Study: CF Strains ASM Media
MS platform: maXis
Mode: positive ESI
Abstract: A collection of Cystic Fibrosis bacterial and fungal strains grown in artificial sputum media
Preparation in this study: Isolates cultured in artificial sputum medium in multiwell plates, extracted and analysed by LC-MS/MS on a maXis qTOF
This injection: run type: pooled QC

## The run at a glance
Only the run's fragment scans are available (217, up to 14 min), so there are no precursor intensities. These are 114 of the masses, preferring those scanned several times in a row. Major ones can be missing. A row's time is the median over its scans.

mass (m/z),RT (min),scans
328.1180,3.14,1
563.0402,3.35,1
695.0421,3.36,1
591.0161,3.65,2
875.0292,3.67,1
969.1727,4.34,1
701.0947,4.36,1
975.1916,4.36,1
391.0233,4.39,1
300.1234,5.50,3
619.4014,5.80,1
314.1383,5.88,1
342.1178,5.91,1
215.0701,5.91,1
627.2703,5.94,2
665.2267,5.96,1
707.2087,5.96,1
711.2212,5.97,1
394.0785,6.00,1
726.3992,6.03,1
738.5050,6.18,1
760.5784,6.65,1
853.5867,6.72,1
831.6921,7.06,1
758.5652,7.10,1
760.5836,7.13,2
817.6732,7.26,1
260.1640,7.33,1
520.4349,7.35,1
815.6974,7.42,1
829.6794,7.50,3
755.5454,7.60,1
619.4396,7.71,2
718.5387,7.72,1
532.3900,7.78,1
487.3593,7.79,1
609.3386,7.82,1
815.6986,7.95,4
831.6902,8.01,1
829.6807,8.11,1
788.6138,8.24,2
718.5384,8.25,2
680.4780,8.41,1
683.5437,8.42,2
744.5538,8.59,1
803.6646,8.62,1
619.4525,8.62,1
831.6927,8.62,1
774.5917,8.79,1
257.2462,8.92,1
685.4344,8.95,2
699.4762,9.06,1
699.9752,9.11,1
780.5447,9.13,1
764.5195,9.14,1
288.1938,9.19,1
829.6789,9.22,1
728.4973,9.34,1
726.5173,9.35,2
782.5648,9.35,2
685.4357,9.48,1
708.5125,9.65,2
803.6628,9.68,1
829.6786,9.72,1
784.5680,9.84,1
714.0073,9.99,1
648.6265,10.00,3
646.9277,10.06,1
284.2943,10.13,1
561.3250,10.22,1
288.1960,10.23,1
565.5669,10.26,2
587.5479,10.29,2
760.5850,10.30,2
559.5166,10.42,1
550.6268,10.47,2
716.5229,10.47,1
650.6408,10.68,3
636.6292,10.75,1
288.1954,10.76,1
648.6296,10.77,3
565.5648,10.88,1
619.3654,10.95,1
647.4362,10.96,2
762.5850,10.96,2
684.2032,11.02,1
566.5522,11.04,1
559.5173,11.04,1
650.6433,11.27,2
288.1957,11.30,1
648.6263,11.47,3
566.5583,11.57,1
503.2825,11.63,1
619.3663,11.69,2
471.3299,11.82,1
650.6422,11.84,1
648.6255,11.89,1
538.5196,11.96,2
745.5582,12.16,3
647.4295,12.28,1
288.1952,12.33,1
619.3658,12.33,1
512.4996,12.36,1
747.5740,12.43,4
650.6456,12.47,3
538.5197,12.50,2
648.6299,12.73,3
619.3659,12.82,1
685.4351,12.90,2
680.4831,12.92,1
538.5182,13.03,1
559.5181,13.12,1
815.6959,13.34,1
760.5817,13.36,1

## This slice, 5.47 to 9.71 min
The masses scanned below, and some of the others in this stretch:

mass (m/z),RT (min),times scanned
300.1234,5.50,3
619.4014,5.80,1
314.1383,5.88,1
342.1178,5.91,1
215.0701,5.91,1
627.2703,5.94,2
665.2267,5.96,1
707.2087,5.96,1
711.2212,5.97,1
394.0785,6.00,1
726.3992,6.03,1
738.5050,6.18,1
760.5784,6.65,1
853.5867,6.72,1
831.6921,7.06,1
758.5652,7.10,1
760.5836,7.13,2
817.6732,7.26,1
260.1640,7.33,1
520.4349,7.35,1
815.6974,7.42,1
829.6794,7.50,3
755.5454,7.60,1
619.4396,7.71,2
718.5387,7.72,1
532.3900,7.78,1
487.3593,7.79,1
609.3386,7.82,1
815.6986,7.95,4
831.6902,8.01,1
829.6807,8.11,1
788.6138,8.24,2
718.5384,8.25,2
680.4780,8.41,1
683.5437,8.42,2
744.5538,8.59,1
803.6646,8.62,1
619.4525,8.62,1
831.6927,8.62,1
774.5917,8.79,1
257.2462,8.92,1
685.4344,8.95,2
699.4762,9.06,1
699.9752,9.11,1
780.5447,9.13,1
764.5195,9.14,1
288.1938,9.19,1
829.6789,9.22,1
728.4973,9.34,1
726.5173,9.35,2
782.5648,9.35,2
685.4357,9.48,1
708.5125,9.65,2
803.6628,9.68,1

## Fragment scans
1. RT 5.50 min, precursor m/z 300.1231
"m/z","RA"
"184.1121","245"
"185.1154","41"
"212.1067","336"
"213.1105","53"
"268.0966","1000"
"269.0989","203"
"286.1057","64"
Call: C17H18NO4+; most likely C17H17NO4 as [M+H]+. No structure assigned.
Ranked candidates for C17H17NO4 [M+H]+:
- 0.20 COC(=O)c1cc2cc3c4c(c2oc1=O)CCCN4CCC3 (in silico)
- 0.80 none of these
Annotated peaks:
- 286.1057 = C16H16NO4+ (CH2 lost)
- 268.0966 = C16H14NO3+ (CH4O lost)
- 212.1067 = C14H14NO+ (C3H4O3 lost)
- 184.1121 = C13H14N+

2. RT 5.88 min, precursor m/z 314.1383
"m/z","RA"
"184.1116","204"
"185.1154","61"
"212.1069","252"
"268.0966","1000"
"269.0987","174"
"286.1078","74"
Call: [M+H]+ of C18H19NO4, probably Coumarin 314, CCOC(=O)c1cc2cc3c4c(c2oc1=O)CCCN4CCC3. Likely class: Coumarins and derivatives.
Ranked candidates for C18H19NO4 [M+H]+:
- 0.87 Coumarin 314, CCOC(=O)c1cc2cc3c4c(c2oc1=O)CCCN4CCC3
- 0.13 none of these
Annotated peaks:
- 286.1078 = C16H16NO4+ (C2H4 lost)
- 268.0966 = C16H14NO3+ (C2H6O lost)
- 212.1069 = C14H14NO+
- 184.1116 = C13H14N+

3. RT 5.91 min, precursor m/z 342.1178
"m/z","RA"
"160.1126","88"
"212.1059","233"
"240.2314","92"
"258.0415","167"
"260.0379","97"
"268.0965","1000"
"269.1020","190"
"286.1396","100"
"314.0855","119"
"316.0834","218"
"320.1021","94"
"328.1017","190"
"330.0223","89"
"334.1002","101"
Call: Candidate ion formulas, none certain: C15H20NO8+ 0.33. Mass differences fit C2H4 to 314.0855. Low-mass fragments fit 160.1126 C11H14N+.

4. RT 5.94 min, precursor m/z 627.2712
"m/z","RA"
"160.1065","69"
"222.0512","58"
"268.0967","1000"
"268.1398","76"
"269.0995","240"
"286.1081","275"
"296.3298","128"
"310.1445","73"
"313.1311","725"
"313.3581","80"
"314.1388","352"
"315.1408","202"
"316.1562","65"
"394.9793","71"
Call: Elutes with scan 2, and together they fit one molecule, C18H19NO4, as [M+H]+ there and [2M+H]+ here. That would make the ion C36H39N2O8+.
Annotated peaks:
- 316.1562 = C18H22NO4+
- 315.1408 = C22H19O2+
- 314.1388 = C18H20NO4+
- 310.1445 = C19H20NO3+
- 286.1081 = C16H16NO4+
- 268.1398 = C10H22NO7+
- 268.0967 = C16H14NO3+

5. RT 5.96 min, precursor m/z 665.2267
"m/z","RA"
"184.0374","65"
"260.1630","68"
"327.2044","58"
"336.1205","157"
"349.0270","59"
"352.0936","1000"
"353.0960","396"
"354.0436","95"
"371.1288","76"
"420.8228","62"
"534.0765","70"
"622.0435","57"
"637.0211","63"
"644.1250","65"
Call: Comes out with scan 2, and the two masses fit one molecule, C18H19NO4, as [M+H]+ there and [2M+K]+ here. That would make the ion C36H38KN2O8+.
Annotated peaks:
- 352.0936 = C18H19KNO4+
- 260.1630 = C16H22NO2+
- 184.0374 = C6H11KNO3+

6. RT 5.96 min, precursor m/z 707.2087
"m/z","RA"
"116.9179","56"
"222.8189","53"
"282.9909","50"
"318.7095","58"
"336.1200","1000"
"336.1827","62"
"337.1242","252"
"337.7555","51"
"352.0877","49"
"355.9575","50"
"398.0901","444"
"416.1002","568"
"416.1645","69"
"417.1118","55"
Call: Candidate ion formulas, none certain: C23H39N4O21+ 0.21.

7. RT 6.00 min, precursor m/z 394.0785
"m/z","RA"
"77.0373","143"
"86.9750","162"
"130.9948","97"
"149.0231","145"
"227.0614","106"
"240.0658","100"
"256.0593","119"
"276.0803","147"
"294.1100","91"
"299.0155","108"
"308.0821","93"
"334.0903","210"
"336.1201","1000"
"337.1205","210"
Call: Candidate ion formulas, none certain: C16H19F2KN3O2S+ 0.19.

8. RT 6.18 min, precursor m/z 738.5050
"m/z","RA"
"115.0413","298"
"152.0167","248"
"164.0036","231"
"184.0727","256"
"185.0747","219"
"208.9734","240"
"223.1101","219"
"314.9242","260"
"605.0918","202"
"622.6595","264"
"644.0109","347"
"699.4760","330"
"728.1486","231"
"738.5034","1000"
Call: The ion is best explained as C41H73NO8P+.
Annotated peaks:
- 738.5034 = C41H73NO8P+ (precursor)
- 184.0727 = C5H15NO4P+

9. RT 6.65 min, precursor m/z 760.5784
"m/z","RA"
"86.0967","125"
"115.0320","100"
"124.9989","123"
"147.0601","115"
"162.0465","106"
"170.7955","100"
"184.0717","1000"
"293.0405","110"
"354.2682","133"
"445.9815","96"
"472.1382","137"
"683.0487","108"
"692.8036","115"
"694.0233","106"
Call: A weak lead: PC 34:1, C42H82NO8P, [M+H]+. This scan alone may not settle the call.
Annotated peaks:
- 124.9989 = C2H6O4P+
- 86.0967 = C5H12N+

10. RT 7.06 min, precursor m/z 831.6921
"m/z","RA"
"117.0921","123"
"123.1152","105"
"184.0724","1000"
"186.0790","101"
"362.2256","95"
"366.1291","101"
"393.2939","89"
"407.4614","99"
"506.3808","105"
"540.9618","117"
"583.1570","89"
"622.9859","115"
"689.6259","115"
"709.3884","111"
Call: A weak lead: SM 42:1;O3, C47H95N2O7P, [M+H]+.
Annotated peaks:
- 407.4614 = C29H59+
- 184.0724 = C5H15NO4P+
- 117.0921 = C6H13O2+

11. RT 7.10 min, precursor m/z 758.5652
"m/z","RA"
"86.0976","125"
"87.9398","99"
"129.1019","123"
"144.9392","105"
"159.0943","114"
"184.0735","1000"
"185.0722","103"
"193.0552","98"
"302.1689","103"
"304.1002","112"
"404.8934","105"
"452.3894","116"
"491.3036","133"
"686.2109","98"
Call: A weak lead: PC 34:2, C42H80NO8P, [M+H]+.
Annotated peaks:
- 452.3894 = C24H55NO4P+
- 184.0735 = C5H15NO4P+
- 86.0976 = C5H12N+

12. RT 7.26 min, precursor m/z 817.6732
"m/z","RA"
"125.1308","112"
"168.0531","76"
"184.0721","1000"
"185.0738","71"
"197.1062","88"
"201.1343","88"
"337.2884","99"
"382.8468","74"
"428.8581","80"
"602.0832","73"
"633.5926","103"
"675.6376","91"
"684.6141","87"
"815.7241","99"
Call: Ion formula probably C46H94N2O7P+. This scan alone may not settle the call.
Annotated peaks:
- 184.0721 = C5H15NO4P+

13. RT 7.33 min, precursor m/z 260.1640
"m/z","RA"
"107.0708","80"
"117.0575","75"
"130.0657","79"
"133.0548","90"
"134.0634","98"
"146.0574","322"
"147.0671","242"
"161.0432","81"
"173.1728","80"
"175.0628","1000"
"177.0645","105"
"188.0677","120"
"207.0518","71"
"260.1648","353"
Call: Likely 2-heptyl-3-hydroxy-4(1H)-Quinolone, CCCCCCCc1nc2ccccc2c(O)c1O or a close isomer (C16H21NO2, [M+H]+).
Ranked candidates for C16H21NO2 [M+H]+:
- 0.43 2-heptyl-3-hydroxy-4(1H)-Quinolone, CCCCCCCc1nc2ccccc2c(O)c1O
- 0.57 none of these
Annotated peaks:
- 260.1648 = C16H22NO2+ (precursor)
- 130.0657 = C9H8N+

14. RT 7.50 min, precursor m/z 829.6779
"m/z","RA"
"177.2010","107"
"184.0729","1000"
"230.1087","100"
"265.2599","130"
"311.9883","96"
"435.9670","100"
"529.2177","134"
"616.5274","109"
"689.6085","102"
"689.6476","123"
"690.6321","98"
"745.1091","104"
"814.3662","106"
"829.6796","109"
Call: Ion formula probably C47H94N2O7P+.
Annotated peaks:
- 829.6796 = C47H94N2O7P+ (precursor)
- 184.0729 = C5H15NO4P+

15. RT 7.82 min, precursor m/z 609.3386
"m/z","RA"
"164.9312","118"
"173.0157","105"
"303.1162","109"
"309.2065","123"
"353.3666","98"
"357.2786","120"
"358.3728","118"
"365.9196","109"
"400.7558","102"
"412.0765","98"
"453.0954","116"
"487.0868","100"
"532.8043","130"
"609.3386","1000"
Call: Ion formula probably C34H50NaO8+. This ion alone may not settle the call.

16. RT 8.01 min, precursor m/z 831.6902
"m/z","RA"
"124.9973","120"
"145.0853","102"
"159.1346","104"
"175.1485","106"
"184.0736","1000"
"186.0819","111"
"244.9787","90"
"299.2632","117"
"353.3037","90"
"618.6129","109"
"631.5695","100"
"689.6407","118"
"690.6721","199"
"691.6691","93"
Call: Ion formula probably C47H96N2O7P+. This scan alone may not settle the call.
Annotated peaks:
- 690.6721 = C45H88NO3+
- 353.3037 = C22H41O3+
- 184.0736 = C5H15NO4P+
- 175.1485 = C13H19+
- 145.0853 = C7H13O3+
- 124.9973 = C4HN2O3+

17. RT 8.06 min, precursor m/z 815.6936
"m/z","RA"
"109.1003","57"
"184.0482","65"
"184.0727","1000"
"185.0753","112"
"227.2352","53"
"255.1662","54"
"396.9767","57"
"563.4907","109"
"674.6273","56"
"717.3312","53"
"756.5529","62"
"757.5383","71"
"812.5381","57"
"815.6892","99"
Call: A weak lead: SM 42:1;O2, C47H95N2O6P, [M+H]+. This scan alone may not settle the call.
Annotated peaks:
- 563.4907 = C31H68N2O4P+
- 227.2352 = C15H31O+
- 184.0727 = C5H15NO4P+
- 109.1003 = C8H13+

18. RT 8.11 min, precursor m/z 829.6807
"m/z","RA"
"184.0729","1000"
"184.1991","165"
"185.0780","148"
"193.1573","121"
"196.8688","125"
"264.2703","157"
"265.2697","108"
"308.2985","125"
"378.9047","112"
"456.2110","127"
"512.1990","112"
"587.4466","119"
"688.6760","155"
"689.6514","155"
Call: Ion formula probably C47H94N2O7P+.
Annotated peaks:
- 688.6760 = C42H91NO3P+
- 587.4466 = C33H64O6P+
- 264.2703 = C18H34N+
- 193.1573 = C13H21O+
- 184.0729 = C5H15NO4P+

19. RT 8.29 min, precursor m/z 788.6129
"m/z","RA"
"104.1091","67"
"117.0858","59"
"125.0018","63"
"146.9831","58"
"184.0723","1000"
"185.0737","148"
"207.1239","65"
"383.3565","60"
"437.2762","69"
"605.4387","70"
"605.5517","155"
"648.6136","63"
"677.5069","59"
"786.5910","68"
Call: C44H87NO8P+; most likely C44H86NO8P as [M+H]+. No structure assigned.
Annotated peaks:
- 677.5069 = C37H74O8P+
- 605.5517 = C39H73O4+
- 207.1239 = C9H19O5+
- 184.0723 = C5H15NO4P+
- 146.9831 = C4H4O4P+

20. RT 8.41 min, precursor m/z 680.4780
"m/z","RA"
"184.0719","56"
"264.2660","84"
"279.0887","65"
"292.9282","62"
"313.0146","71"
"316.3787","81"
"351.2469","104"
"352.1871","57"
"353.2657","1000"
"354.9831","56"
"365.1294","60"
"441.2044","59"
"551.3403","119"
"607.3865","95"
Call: Ion formula probably C42H67NO4P+. This scan alone may not settle the call.

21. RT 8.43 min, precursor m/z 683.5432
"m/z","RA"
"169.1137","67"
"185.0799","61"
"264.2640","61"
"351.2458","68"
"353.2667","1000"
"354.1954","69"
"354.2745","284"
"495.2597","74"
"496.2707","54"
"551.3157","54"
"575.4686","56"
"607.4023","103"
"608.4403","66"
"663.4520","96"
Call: Ion formula C38H76NaO8+; adduct and structure open. This scan alone may not settle the call.

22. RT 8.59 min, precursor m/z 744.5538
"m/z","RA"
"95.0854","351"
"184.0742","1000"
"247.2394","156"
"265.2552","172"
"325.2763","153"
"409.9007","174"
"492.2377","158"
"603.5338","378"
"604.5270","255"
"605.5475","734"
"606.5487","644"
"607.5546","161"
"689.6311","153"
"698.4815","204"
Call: Ion formula probably C41H79NO8P+. Likely class: Glycerophospholipids.
Annotated peaks:
- 606.5487 = C38H72NO4+
- 603.5338 = C39H71O4+
- 95.0854 = C7H11+

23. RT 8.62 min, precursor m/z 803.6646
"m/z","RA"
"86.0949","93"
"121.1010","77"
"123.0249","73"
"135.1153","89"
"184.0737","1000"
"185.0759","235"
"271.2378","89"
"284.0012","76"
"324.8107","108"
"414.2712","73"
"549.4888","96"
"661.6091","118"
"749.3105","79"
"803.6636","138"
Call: Ion formula probably C45H92N2O7P+.
Annotated peaks:
- 803.6636 = C45H92N2O7P+ (precursor)
- 549.4888 = C35H65O4+
- 271.2378 = C15H31N2O2+
- 184.0737 = C5H15NO4P+
- 121.1010 = C9H13+

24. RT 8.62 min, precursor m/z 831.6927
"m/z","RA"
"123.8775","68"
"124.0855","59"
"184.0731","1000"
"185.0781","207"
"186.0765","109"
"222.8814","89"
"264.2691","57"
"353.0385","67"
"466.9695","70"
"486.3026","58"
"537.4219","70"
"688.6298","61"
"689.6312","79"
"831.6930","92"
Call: Ion formula probably C47H96N2O7P+.
Annotated peaks:
- 831.6930 = C47H96N2O7P+ (precursor)
- 264.2691 = C18H34N+
- 184.0731 = C5H15NO4P+

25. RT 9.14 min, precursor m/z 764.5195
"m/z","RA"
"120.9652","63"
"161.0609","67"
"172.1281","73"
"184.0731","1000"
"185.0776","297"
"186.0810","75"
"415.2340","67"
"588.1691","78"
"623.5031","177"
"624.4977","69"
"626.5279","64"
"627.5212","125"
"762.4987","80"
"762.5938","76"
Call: Ion formula probably C43H75NO8P+.
Annotated peaks:
- 623.5031 = C41H67O4+
- 184.0731 = C5H15NO4P+
- 161.0609 = C10H9O2+

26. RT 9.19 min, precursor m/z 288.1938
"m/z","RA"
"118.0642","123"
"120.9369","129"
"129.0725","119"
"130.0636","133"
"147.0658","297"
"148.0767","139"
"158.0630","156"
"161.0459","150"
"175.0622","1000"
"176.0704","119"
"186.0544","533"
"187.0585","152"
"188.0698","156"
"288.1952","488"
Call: Ion formula probably C18H26NO2+.

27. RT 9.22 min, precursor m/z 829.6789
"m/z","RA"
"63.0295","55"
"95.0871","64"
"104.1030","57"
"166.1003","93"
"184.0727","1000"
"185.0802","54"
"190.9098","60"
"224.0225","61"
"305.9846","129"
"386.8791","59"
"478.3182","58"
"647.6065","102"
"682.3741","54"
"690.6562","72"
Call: Ion formula probably C47H94N2O7P+.
Annotated peaks:
- 690.6562 = C41H89NO4P+
- 185.0802 = C9H13O4+
- 184.0727 = C5H15NO4P+

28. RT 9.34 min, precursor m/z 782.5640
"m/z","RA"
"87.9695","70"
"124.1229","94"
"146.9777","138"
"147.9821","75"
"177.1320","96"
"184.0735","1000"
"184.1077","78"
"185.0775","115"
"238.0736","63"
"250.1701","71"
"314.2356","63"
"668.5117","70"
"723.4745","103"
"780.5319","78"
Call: Ion formula probably C42H82NNaO8P+.

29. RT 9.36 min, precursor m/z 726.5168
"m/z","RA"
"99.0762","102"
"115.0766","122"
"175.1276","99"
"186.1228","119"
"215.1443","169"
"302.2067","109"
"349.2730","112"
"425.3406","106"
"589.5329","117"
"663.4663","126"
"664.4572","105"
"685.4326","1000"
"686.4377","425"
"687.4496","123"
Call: Low-mass fragments fit 115.0766 C6H11O2+.

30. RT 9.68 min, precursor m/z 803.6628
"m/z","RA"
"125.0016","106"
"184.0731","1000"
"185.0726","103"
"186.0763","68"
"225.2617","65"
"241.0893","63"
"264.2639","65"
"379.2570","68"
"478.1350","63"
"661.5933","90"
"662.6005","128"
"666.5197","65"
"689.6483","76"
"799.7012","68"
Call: Ion formula C45H92N2O7P+; adduct and structure open.
Annotated peaks:
- 184.0731 = C5H15NO4P+

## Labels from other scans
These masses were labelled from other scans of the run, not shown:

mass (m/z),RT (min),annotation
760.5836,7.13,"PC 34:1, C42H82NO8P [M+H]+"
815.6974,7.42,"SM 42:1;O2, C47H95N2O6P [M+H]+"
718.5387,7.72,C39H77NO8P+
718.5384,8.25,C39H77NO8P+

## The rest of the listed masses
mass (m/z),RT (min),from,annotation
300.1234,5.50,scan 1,probably C17H17NO4 [M+H]+
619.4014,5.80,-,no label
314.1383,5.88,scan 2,"likely Coumarin 314, C18H19NO4 [M+H]+, usually a lab contaminant"
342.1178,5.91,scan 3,no label
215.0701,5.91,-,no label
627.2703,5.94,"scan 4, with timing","probably [2M+H]+ of the molecule that gives 314.1383 (likely Coumarin 314), usually a lab contaminant"
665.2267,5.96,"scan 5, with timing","probably [2M+K]+ of the molecule that gives 314.1383 (likely Coumarin 314), usually a lab contaminant"
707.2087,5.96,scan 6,no label
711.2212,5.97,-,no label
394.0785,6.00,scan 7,no label
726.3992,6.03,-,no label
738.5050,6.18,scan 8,C41H73NO8P+
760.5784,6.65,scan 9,"tentatively PC 34:1, C42H82NO8P [M+H]+"
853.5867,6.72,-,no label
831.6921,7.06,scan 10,"tentatively SM 42:1;O3, C47H95N2O7P [M+H]+"
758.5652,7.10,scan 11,"tentatively PC 34:2, C42H80NO8P [M+H]+"
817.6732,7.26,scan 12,tentatively C46H94N2O7P+
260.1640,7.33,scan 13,"likely 2-heptyl-3-hydroxy-4(1H)-Quinolone or an isomer, C16H21NO2 [M+H]+"
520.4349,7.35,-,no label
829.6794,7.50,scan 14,tentatively C47H94N2O7P+
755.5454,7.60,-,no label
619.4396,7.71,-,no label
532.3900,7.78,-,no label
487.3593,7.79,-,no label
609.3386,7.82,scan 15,tentatively C34H50NaO8+
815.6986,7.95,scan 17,"tentatively SM 42:1;O2, C47H95N2O6P [M+H]+"
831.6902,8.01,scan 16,tentatively C47H96N2O7P+
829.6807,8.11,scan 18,tentatively C47H94N2O7P+
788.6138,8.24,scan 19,probably C44H86NO8P [M+H]+
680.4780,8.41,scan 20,tentatively C42H67NO4P+
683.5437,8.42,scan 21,probably C38H76NaO8+
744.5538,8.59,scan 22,tentatively C41H79NO8P+
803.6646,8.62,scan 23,tentatively C45H92N2O7P+
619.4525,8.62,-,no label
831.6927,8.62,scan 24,tentatively C47H96N2O7P+
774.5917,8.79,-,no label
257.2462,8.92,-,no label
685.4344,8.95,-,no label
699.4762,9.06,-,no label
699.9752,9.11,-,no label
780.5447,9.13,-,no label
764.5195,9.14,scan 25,tentatively C43H75NO8P+
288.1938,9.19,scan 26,tentatively C18H26NO2+
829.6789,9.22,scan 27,tentatively C47H94N2O7P+
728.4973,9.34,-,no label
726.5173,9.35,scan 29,no label
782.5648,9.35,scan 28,tentatively C42H82NNaO8P+
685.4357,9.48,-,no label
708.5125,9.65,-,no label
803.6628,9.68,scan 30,C45H92N2O7P+

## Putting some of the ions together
- At 5.88 min, 3 masses probably come from one molecule, likely Coumarin 314 (C18H19NO4), usually a lab contaminant: 314.1383 [M+H]+, 627.2703 [2M+H]+ and 665.2267 [2M+K]+.